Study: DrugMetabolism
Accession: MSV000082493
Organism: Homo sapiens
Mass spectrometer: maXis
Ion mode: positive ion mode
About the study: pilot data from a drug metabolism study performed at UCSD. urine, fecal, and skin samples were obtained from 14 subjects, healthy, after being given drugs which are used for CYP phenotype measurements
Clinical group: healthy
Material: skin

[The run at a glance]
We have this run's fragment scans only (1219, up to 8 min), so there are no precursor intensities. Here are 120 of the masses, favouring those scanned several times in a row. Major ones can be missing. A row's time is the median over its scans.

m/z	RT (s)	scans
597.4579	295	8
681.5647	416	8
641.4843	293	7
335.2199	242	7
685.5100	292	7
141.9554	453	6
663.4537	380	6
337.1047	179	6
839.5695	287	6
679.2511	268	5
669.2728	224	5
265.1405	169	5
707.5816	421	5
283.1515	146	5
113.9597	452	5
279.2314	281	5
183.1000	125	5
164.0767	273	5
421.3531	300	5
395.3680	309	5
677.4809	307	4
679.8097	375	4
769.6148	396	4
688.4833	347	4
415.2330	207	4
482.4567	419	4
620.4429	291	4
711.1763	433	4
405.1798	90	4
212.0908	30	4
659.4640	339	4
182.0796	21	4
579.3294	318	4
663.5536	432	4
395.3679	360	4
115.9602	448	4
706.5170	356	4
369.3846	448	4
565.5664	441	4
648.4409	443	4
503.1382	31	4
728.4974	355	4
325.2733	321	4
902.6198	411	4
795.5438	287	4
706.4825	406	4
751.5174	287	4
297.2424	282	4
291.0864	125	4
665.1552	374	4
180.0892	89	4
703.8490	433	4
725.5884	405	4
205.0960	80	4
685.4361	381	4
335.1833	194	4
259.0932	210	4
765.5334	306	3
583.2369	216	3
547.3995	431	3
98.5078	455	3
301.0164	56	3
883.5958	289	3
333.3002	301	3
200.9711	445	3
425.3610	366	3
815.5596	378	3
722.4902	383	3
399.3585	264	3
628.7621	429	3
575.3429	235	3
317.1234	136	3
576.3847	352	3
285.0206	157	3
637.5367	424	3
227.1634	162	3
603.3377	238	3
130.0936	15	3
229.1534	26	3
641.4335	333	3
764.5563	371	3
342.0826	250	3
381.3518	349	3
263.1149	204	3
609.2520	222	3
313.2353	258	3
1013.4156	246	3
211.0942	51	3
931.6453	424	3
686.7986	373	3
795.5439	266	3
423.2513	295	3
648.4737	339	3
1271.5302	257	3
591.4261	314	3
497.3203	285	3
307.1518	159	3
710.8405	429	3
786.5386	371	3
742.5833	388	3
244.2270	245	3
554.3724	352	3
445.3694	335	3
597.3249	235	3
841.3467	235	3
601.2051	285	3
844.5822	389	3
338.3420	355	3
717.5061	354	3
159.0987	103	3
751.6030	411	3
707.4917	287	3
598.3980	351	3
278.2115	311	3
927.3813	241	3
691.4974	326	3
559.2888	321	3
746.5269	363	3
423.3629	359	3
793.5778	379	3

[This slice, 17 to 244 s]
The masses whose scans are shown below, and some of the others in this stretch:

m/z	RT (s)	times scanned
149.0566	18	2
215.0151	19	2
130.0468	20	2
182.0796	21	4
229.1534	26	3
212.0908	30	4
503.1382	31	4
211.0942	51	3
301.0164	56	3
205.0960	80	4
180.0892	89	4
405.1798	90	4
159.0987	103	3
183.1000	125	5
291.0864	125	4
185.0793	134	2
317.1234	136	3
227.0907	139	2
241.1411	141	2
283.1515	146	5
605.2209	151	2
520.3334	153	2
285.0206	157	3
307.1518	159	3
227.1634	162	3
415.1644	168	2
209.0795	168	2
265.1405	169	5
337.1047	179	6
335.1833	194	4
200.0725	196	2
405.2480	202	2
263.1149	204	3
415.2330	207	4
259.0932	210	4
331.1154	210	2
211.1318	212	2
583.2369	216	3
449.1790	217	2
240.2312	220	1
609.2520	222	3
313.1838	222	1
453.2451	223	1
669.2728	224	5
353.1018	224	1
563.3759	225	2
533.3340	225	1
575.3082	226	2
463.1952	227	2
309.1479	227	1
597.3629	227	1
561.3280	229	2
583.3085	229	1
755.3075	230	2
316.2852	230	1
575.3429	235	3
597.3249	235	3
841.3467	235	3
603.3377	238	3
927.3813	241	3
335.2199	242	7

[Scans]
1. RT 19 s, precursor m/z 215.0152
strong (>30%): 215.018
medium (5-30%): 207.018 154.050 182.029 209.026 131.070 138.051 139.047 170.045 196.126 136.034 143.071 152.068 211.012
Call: Tentative composition C6H8NaO7+. Another ion of the same compound would help confirm this.

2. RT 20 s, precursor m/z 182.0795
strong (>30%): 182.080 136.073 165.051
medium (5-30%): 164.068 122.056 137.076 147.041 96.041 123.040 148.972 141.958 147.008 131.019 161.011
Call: Tentative composition C9H12NO3+.

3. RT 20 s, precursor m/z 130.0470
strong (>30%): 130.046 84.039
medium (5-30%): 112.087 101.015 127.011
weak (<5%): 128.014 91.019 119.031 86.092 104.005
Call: The ion is C3H9NNaO3+. This scan alone may not settle the call.

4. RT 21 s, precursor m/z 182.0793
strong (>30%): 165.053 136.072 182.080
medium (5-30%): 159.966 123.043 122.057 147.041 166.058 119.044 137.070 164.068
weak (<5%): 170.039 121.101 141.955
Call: The ion is C9H12NO3+. This scan alone may not settle the call.

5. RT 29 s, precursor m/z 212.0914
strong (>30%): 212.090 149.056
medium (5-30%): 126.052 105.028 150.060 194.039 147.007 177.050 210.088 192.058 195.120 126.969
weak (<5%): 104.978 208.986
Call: Tentative composition C10H14NO4+. Much of the strong signal is not assigned to this ion.

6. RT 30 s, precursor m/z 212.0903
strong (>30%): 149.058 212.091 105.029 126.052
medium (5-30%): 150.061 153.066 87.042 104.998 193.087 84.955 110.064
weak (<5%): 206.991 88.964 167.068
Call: Likely formula C10H10O4 ([M+NH4]+, ion C10H14NO4+).

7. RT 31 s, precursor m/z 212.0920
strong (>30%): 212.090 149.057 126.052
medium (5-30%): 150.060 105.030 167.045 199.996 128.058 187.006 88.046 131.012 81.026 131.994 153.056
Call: Likely formula C10H10O4 ([M+NH4]+, ion C10H14NO4+). Much of the strong signal is not assigned to this ion.

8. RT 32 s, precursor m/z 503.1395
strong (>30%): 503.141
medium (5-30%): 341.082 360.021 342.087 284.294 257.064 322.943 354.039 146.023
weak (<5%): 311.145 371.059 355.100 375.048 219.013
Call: Mass differences fit C6H10O5 to 341.082. No confident formula. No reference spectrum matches.

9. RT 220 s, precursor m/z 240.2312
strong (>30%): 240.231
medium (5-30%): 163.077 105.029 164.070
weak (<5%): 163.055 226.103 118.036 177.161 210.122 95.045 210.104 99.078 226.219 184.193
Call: Tentative composition C15H30NO+. May be an in-source fragment.

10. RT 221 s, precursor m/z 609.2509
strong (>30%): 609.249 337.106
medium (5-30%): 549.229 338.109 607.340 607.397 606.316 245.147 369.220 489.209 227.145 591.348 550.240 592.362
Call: Tentative composition C28H42NaO13+.

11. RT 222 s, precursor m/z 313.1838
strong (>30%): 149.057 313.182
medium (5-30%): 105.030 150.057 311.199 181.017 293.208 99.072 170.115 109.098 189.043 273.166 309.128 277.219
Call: Tentative composition C15H30NaO3S+. Another ion of the same compound would help confirm this.

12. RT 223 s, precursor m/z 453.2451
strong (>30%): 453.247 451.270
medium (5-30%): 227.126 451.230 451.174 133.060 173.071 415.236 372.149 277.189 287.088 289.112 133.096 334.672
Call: Tentative composition C22H38NaO8+. This spectrum alone may not be enough to confirm it.

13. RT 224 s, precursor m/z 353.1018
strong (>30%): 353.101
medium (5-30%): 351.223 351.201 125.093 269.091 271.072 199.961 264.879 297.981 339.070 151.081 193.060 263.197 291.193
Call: Tentative composition C18H18NaO6+. Another ion of the same compound would help confirm this.

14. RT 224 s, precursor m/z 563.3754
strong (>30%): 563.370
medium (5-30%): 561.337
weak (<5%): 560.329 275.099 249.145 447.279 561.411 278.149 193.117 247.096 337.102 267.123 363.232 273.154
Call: Tentative composition C27H56NaO10+. Another ion of the same compound would help confirm this.

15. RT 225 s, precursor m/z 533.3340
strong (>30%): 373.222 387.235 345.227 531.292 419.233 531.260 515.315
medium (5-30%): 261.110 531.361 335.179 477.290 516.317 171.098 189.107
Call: Tentative composition C27H49O10+. This scan alone may not settle the call.

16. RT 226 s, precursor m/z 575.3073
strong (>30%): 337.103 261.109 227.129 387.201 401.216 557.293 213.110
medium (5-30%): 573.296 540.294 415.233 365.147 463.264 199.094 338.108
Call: The ion is C28H47O12+. This scan alone may not settle the call.
Peaks:
  199.094 C10H15O4+
  213.110 C11H17O4+
  227.129 C12H19O4+
  261.109 C15H17O4+
  387.201 C19H31O8+
  401.216 C20H33O8+
  415.233 C21H35O8+
  463.264 C26H39O7+
  557.293 C28H45O11+ (H2O lost)

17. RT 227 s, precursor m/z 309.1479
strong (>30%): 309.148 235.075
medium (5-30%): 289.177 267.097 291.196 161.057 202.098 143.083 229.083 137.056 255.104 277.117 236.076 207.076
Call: The ion is C20H21O3+. This scan alone may not settle the call.

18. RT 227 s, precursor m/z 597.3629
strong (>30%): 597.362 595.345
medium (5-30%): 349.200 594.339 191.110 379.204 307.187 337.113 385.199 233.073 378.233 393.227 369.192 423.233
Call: The ion is C33H49N4O6+. This scan alone may not settle the call.
Peaks:
  233.073 C8H13N2O6+
  337.113 C14H17N4O6+
  369.192 C20H25N4O3+
  378.233 C20H32N3O4+
  385.199 C23H29O5+
  597.362 C33H49N4O6+ precursor

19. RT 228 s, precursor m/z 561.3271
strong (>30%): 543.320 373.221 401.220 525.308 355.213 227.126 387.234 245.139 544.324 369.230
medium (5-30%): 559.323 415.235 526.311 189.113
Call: The ion is C28H49O11+.
Peaks:
  189.113 C9H17O4+
  227.126 C12H19O4+
  245.139 C12H21O5+
  355.213 C19H31O6+
  373.221 C19H33O7+
  387.234 C20H35O7+
  525.308 C28H45O9+ (2 H2O lost)

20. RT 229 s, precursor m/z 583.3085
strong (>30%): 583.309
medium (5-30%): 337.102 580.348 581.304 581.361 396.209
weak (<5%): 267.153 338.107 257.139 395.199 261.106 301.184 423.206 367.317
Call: Tentative composition C28H48NaO11+. Another ion of the same compound would help confirm this.

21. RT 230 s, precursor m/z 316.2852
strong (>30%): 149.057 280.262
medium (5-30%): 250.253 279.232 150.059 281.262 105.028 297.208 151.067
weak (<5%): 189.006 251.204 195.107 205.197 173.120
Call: Tentative composition C18H38NO3+. Much of the strong signal is not assigned to this ion.

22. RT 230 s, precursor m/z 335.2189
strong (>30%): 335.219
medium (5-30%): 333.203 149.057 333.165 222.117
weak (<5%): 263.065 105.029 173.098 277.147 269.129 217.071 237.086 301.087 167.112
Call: Tentative composition C18H32NaO4+. This scan alone may not settle the call.

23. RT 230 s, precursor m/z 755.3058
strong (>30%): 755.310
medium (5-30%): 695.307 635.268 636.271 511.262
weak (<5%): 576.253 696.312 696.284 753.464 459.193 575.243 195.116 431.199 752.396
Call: Tentative composition C34H52NaO17+. This scan alone may not settle the call.
Peaks:
  195.116 C15H15+
  431.199 C22H32NaO7+
  459.193 C23H32NaO8+
  511.262 C28H40NaO7+
  575.243 C28H40NaO11+
  755.310 C34H52NaO17+ precursor

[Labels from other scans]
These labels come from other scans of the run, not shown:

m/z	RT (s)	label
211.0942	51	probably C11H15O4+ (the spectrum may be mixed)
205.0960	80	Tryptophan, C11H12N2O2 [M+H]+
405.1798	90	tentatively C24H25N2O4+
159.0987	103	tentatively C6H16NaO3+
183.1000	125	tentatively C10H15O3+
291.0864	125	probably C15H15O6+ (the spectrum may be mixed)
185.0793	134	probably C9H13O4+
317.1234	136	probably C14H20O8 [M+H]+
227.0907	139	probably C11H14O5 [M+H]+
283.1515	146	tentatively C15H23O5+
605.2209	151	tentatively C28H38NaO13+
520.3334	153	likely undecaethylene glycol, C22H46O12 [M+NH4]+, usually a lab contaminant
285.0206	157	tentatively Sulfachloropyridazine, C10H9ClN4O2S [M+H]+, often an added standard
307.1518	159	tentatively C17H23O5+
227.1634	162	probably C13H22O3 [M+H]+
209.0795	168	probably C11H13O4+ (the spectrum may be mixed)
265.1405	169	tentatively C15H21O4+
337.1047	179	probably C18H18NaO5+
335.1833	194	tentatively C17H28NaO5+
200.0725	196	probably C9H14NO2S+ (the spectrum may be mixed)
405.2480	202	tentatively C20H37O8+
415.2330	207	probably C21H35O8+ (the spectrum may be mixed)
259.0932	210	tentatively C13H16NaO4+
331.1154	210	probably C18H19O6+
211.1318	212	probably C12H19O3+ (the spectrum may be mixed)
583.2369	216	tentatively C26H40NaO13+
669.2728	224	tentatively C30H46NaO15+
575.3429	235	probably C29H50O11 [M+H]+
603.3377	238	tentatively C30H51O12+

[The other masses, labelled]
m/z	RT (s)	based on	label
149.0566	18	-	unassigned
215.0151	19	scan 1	tentatively C6H8NaO7+
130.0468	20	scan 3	probably C3H9NNaO3+
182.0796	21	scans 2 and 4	tentatively C9H12NO3+
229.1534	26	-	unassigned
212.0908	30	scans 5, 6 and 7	probably C10H10O4 [M+NH4]+
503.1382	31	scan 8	unassigned
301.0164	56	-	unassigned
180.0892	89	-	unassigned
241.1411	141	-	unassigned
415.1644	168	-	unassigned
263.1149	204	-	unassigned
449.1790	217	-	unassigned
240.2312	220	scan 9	tentatively C15H30NO+
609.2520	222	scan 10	tentatively C28H42NaO13+
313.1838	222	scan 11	tentatively C15H30NaO3S+
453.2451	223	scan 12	tentatively C22H38NaO8+
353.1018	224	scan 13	tentatively C18H18NaO6+
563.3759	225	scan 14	tentatively C27H56NaO10+
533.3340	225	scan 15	tentatively C27H49O10+
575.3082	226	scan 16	probably C28H47O12+
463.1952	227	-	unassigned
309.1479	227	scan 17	probably C20H21O3+
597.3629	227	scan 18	probably C33H49N4O6+
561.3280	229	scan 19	C28H49O11+
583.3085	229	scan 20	tentatively C28H48NaO11+
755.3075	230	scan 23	tentatively C34H52NaO17+
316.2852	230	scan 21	tentatively C18H38NO3+ (the spectrum may be mixed)
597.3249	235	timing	probably [M+Na]+ of the molecule that gives 575.3429 (C29H50O11)
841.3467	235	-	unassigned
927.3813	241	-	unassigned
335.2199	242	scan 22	tentatively C18H32NaO4+

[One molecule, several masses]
- At 235 s, 2 masses probably come from one molecule, C29H50O11: 575.3429 [M+H]+ and 597.3249 [M+Na]+.